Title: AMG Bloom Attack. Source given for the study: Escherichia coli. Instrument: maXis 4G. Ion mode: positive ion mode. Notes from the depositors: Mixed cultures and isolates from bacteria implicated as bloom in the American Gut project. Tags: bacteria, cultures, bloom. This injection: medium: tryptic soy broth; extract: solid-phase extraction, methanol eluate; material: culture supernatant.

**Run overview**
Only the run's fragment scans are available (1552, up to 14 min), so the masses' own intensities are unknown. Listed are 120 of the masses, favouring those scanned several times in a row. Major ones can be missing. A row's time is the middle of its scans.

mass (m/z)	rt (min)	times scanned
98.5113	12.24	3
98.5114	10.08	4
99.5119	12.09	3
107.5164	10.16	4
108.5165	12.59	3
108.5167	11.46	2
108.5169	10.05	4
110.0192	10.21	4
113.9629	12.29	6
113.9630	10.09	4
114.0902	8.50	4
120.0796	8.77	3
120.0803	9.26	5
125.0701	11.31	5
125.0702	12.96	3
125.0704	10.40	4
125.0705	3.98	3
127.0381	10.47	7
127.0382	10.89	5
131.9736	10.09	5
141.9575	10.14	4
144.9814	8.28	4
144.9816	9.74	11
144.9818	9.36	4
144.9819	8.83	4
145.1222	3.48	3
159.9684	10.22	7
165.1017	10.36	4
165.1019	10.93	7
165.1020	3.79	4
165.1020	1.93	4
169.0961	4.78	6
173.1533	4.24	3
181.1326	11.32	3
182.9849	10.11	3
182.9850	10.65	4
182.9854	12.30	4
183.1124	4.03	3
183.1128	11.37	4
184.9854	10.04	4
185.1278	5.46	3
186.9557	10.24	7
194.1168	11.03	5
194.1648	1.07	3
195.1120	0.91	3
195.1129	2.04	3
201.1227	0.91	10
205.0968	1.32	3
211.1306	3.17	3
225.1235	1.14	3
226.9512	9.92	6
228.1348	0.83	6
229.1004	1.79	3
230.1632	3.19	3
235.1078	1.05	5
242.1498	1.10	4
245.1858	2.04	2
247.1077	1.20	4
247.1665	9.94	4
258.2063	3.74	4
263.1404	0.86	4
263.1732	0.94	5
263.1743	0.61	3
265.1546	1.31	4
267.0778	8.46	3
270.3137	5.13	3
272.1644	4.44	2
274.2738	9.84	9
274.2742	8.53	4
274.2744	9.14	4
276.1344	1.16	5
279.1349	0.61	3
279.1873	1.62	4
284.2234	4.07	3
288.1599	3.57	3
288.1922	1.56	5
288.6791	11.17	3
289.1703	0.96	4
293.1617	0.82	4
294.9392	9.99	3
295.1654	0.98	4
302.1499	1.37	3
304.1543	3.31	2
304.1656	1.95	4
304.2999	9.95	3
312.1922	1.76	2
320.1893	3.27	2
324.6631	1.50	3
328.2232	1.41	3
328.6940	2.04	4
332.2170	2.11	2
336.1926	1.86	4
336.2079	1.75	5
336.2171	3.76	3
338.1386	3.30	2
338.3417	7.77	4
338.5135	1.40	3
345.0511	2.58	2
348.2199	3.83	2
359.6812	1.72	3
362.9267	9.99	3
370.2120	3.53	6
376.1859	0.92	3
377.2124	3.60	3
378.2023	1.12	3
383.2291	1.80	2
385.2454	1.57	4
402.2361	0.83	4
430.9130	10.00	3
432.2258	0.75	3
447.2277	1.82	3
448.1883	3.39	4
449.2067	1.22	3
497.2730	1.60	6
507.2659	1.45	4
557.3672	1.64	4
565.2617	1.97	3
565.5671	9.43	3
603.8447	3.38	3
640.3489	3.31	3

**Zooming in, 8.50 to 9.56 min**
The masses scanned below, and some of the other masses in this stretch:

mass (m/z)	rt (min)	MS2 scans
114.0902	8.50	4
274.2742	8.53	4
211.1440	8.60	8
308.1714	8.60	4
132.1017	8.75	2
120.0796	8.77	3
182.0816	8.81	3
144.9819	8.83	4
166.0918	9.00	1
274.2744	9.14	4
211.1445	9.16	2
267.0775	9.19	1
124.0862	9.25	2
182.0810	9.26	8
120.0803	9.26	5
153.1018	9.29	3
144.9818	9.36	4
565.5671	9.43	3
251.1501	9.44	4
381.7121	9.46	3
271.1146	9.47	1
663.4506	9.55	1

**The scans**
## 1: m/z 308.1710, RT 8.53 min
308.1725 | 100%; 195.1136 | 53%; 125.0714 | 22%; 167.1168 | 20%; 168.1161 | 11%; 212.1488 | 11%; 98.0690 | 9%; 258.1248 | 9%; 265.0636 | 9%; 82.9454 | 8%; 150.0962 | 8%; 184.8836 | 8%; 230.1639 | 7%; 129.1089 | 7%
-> Fragments with one fitting formula: 125.0714 C6H9N2O+. No confident formula. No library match.

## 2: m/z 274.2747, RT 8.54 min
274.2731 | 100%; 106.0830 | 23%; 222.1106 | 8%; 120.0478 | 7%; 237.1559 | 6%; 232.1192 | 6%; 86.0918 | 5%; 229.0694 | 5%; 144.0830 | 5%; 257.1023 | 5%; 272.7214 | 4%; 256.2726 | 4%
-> Tentative composition C16H36NO2+.

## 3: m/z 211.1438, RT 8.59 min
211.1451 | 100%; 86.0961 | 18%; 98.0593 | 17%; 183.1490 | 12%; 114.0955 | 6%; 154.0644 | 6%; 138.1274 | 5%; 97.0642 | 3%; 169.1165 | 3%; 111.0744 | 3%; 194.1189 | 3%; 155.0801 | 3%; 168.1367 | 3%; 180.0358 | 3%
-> Neutral losses: CO to 183.1490, HNCO to 168.1367, C4H8 to 155.0801. Tentative formulas, best first: C11H19N2O2+, score 0.88. Under C11H19N2O2+: assigned product ions: 183.1490 C10H19N2O+, 168.1367 C10H18NO+, 155.0801 C7H11N2O2+, 138.1274 C9H16N+, 98.0593 C5H8NO+, 97.0642 C6H9O+, 86.0961 C5H12N+. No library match.

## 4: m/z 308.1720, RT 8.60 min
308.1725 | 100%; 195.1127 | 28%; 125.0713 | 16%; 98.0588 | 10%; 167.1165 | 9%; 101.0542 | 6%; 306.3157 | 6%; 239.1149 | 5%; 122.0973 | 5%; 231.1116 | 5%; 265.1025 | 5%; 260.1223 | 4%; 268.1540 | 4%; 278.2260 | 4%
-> Fragments with one fitting formula: 125.0713 C6H9N2O+. Tentative formulas, best first: C14H22N5O3+, score 0.09. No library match.

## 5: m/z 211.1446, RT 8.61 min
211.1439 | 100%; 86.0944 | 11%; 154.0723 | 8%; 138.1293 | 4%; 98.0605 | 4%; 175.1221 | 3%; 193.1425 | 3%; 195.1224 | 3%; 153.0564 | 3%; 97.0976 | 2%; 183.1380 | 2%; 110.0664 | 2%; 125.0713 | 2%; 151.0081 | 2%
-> C11H19N2O2+; most likely C11H18N2O2 as [M+H]+. No structure assigned.

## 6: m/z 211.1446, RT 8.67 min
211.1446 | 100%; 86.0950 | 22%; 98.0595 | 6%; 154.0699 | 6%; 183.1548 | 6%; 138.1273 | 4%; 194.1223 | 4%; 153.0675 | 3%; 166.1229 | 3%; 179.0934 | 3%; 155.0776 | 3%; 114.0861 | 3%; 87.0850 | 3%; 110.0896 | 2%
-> C11H19N2O2+; most likely C11H18N2O2 as [M+H]+. No structure assigned.

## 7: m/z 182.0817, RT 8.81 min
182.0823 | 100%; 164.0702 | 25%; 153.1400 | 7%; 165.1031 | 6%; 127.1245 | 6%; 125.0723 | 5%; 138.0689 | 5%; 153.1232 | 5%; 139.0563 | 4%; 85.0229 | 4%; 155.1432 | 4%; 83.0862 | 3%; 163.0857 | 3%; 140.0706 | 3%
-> Neutral losses: H2O to 164.0702, C2H2O to 140.0706. Fragments with one fitting formula: 140.0706 C7H10NO2+, 83.0862 C6H11+. Tentative formulas, best first: C9H12NO3+, score 0.48. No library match.

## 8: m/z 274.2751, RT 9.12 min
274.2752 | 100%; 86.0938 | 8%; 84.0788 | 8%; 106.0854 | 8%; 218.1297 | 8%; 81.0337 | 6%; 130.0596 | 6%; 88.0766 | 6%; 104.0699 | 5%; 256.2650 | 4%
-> Ion formula C16H36NO2+; adduct and structure open. This scan alone may not settle the call.

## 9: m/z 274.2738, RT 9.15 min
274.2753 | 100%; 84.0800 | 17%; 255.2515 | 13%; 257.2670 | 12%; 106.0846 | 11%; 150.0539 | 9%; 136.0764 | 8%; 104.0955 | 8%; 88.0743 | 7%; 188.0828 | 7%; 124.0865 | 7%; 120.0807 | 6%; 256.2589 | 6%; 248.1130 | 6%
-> Ion formula C16H36NO2+; adduct and structure open.

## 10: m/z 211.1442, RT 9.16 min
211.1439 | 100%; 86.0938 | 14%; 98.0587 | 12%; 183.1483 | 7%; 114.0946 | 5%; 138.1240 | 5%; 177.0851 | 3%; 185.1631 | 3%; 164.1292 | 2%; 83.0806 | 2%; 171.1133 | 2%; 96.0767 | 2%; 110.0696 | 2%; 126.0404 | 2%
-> C11H19N2O2+; most likely C11H18N2O2 as [M+H]+. No structure assigned.

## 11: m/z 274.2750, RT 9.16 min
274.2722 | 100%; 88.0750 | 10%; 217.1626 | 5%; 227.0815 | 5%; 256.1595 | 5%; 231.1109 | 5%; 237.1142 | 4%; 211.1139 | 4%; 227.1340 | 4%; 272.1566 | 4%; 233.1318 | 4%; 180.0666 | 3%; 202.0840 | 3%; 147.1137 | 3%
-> Tentative composition C16H36NO2+.

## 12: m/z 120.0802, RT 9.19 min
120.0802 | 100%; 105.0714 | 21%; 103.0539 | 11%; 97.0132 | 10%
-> Tentative composition C8H10N+.

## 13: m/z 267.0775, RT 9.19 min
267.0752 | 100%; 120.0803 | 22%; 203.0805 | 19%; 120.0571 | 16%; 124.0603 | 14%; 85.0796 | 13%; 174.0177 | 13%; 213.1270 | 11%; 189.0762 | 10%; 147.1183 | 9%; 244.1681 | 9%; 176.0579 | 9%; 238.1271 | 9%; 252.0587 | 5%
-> Fragments with one fitting formula: 120.0803 C8H10N+. Often a marker: 120.0803 (phenylalanine immonium); isomers are possible. Tentative formulas, best first: C15H11N2O3+, score 0.16. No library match.

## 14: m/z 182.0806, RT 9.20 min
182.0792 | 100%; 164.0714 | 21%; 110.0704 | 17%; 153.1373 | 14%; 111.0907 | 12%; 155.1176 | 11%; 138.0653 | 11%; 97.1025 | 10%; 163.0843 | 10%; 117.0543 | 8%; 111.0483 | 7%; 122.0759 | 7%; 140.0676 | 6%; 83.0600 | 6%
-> Tentative composition C9H12NO3+. This scan alone may not settle the call.

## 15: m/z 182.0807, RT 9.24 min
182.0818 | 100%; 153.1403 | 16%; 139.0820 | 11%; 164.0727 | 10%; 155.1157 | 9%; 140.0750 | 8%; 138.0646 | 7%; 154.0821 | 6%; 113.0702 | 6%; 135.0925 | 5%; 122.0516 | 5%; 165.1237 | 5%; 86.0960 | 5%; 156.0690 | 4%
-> Tentative composition C9H12NO3+. This scan alone may not settle the call.

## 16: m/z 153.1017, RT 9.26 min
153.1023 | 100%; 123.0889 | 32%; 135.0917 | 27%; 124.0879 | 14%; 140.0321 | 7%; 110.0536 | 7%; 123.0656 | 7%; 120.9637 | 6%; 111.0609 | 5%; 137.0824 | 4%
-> Ion formula C8H13N2O+; adduct and structure open. This scan alone may not settle the call.

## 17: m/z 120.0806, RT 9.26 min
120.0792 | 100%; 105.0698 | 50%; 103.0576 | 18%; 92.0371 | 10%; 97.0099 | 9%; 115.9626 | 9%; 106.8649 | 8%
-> Ion formula C8H10N+; adduct and structure open.

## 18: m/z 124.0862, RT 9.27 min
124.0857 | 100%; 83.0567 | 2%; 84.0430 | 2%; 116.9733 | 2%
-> Ion formula C6H10N3+; adduct and structure open. This scan alone may not settle the call.

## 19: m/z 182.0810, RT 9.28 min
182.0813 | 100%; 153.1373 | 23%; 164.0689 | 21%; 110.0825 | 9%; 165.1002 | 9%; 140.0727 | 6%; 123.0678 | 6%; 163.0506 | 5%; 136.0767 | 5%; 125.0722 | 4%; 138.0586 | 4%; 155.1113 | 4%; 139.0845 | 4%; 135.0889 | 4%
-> C9H12NO3+; most likely C9H11NO3 as [M+H]+. No structure assigned.

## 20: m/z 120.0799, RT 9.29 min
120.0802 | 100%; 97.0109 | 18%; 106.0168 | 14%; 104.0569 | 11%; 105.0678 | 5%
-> Ion formula C8H10N+; adduct and structure open. This scan alone may not settle the call.

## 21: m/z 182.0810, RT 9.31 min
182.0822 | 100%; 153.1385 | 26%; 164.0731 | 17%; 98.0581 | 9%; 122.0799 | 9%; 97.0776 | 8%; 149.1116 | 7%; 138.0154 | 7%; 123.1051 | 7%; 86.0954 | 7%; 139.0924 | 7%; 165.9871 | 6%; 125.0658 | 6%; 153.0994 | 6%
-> No confident formula. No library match.

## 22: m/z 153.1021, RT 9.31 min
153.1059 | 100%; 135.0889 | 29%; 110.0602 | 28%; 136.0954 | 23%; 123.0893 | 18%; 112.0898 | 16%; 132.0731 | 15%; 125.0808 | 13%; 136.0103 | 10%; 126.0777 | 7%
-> Fragments with one fitting formula: 110.0602 C6H8NO+. No confident formula. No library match.

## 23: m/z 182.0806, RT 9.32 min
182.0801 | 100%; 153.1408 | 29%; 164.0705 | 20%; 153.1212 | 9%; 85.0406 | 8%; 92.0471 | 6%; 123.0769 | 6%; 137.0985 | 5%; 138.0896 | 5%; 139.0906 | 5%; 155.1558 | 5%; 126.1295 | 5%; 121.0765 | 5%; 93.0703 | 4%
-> Tentative composition C9H12NO3+. This scan alone may not settle the call.

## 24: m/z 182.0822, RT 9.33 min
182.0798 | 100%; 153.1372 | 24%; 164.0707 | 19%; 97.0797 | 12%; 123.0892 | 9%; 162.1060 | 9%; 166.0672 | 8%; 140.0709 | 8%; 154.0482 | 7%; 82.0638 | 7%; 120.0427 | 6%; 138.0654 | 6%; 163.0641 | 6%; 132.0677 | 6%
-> Tentative composition C9H12NO3+. This scan alone may not settle the call.

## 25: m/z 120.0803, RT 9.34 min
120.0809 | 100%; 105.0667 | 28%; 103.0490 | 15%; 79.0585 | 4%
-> Tentative composition C8H10N+.

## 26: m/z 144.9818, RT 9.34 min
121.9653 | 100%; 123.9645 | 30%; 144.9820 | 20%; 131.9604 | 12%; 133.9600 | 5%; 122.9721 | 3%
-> Reads as inorganic or metal-containing ion.

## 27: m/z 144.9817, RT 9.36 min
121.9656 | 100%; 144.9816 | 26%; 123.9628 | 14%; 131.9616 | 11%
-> Reads as inorganic or metal-containing ion.

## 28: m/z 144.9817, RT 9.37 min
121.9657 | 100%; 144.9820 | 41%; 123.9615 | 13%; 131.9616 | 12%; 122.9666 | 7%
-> Reads as inorganic or metal-containing ion.

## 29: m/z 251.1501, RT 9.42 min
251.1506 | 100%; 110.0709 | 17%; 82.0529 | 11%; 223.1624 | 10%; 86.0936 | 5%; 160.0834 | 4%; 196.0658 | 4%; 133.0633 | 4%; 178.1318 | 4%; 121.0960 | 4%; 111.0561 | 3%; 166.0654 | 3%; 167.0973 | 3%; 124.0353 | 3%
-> Tentative composition C12H19N4O2+.

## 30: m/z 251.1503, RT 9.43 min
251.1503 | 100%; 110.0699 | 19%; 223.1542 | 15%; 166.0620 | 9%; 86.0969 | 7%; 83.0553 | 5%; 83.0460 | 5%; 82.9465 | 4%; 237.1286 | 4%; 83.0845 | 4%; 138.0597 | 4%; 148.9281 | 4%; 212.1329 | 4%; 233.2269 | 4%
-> C12H19N4O2+; most likely C12H18N4O2 as [M+H]+. No structure assigned.

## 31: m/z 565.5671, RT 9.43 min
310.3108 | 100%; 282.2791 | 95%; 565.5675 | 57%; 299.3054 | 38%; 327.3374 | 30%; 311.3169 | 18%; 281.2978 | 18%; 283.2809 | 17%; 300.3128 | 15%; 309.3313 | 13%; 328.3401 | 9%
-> [M+H]+ of C36H72N2O2; probably N-[2-(hexadecanoylamino)ethyl]octadecanamide, CCCCCCCCCCCCCCCCCC(=O)NCCNC(=O)CCCCCCCCCCCCCCC or a near isomer. Class: Fatty Acyls.
Peak formulas, by exact mass:
565.5675: C36H73N2O2+ precursor
327.3374: C20H43N2O+
310.3108: C20H40NO+
299.3054: C18H39N2O+
282.2791: C18H36NO+

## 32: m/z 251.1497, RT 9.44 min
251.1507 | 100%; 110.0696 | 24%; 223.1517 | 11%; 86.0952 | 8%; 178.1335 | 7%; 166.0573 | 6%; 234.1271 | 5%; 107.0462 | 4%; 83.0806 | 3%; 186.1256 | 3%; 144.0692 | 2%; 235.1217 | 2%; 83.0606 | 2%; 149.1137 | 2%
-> Tentative composition C12H19N4O2+. This scan alone may not settle the call.

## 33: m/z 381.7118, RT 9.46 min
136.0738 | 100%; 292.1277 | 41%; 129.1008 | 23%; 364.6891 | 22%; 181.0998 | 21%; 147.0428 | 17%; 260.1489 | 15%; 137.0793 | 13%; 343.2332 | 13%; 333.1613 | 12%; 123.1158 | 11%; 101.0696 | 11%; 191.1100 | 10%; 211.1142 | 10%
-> Fragments with one fitting formula: 123.1158 C9H15+, 101.0696 C4H9N2O+. No confident formula. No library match.

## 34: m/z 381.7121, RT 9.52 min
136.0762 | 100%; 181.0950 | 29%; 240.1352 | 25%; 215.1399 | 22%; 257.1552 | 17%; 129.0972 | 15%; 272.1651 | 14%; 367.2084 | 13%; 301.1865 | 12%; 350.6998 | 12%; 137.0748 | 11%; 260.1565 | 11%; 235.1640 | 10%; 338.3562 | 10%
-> Fragments with one fitting formula: 136.0762 C8H10NO+. Often a marker: 136.0762 (tyrosine immonium); isomers are possible. No confident formula. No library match.

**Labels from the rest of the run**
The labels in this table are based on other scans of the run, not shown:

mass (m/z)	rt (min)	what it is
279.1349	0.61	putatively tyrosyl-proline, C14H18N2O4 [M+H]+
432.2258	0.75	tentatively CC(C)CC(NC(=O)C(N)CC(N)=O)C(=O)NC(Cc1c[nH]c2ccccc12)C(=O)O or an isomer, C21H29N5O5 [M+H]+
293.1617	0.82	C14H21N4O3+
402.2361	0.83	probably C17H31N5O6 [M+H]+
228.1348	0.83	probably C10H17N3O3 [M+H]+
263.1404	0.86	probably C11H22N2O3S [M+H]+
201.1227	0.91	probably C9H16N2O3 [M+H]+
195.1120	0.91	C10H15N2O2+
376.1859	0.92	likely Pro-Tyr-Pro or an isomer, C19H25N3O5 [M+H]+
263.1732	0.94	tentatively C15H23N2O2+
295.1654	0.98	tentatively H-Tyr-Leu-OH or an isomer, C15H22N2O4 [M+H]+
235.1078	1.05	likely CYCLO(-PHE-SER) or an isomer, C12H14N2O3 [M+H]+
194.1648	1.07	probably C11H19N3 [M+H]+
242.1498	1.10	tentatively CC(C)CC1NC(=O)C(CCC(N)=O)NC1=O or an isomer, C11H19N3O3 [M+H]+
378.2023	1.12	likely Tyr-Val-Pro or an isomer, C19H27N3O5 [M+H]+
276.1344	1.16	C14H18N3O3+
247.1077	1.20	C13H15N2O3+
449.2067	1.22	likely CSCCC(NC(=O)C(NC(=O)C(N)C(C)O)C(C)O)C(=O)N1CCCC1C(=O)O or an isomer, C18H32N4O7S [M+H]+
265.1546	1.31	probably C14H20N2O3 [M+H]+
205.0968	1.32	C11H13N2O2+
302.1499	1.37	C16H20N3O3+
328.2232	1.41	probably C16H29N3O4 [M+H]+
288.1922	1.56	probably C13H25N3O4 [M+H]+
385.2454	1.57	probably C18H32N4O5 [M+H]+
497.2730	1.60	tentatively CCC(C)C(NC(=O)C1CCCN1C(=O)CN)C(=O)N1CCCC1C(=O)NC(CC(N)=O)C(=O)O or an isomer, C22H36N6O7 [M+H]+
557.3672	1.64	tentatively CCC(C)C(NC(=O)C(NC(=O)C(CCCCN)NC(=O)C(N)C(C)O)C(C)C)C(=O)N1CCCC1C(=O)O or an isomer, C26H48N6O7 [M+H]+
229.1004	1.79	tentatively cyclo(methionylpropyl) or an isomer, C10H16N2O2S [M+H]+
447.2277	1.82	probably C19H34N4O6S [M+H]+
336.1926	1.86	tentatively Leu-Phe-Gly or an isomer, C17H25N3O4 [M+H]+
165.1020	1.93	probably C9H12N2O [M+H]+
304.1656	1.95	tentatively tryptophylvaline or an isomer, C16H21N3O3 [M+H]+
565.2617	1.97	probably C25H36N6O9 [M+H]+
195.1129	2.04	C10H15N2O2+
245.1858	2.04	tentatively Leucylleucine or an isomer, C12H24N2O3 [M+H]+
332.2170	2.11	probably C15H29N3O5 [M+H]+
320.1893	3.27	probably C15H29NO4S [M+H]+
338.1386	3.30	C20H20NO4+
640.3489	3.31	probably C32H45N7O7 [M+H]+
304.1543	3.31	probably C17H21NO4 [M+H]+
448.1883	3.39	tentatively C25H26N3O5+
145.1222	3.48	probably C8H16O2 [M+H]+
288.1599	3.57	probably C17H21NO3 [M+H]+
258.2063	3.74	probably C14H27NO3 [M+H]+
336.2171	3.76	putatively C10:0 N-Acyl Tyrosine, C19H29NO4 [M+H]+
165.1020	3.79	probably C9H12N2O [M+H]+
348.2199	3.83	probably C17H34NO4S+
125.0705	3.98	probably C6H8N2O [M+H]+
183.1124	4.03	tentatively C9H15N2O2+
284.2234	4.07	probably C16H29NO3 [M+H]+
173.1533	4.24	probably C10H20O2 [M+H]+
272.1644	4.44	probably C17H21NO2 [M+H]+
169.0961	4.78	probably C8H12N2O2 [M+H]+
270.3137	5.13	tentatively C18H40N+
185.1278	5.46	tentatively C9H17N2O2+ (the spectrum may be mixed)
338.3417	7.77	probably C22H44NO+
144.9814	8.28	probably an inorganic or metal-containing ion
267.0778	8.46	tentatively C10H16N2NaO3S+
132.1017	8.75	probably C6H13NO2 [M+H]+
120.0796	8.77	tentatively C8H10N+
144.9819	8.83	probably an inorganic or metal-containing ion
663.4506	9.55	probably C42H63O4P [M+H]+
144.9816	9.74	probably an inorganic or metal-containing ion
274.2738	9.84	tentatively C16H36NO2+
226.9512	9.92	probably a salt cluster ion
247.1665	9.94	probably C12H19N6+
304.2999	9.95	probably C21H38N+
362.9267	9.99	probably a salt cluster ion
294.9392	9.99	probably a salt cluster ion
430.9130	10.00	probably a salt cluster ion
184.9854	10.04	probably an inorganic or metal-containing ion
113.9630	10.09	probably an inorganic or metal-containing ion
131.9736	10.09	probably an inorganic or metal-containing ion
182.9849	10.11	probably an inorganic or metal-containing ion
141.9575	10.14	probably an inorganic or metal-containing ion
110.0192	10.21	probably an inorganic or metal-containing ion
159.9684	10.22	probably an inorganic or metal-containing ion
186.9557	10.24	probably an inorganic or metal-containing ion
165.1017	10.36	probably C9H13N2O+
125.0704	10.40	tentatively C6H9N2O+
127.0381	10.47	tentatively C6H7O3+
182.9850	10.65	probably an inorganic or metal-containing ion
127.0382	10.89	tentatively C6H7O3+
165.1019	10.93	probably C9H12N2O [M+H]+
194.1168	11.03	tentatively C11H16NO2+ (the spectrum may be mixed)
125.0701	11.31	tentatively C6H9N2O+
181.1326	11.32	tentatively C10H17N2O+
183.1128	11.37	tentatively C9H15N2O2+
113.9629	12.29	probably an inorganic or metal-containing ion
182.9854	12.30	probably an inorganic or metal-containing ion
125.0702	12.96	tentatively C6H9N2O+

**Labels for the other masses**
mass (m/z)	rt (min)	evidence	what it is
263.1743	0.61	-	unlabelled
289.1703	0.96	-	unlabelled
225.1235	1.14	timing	probably [M+H-NH3]+ of the molecule that gives 242.1498 (tentatively CC(C)CC1NC(=O)C(CCC(N)=O)NC1=O or an isomer)
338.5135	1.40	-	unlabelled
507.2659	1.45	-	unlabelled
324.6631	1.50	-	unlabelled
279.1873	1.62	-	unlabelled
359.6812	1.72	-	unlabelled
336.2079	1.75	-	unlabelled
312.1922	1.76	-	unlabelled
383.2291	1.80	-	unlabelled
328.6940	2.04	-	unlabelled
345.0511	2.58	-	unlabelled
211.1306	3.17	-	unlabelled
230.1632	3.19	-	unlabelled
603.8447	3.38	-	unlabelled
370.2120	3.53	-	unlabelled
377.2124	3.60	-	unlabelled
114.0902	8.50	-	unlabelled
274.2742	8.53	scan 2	tentatively C16H36NO2+
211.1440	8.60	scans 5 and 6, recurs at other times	probably C11H18N2O2 [M+H]+ (perhaps background, or a peak's tail)
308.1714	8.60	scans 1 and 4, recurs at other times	unlabelled (perhaps background, or a peak's tail)
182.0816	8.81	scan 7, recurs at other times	unlabelled (perhaps background, or a peak's tail)
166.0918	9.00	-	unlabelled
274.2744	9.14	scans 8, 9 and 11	probably C16H36NO2+
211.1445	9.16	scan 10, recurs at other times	probably C11H18N2O2 [M+H]+ (perhaps background, or a peak's tail)
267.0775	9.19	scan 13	unlabelled
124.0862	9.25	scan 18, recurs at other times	probably C6H10N3+ (perhaps background, or a peak's tail)
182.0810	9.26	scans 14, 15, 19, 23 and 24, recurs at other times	probably C9H11NO3 [M+H]+ (perhaps background, or a peak's tail)
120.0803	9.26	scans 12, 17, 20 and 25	tentatively C8H10N+
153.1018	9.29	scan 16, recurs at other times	probably C8H13N2O+ (perhaps background, or a peak's tail)
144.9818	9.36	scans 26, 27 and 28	probably an inorganic or metal-containing ion
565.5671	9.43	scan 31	likely N-[2-(hexadecanoylamino)ethyl]octadecanamide or an isomer, C36H72N2O2 [M+H]+, usually a lab contaminant
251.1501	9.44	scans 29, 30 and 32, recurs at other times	probably C12H18N4O2 [M+H]+ (perhaps background, or a peak's tail)
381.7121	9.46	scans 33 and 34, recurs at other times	unlabelled (perhaps background, or a peak's tail)
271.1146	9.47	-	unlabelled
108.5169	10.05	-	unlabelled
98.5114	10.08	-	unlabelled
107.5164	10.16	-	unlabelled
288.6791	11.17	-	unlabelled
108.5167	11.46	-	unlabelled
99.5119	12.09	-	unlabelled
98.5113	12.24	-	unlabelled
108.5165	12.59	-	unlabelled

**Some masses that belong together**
- At 1.10 min, 2 masses probably come from one molecule, tentatively CC(C)CC1NC(=O)C(CCC(N)=O)NC1=O or an isomer (C11H19N3O3): 242.1498 [M+H]+ and 225.1235 [M+H-NH3]+.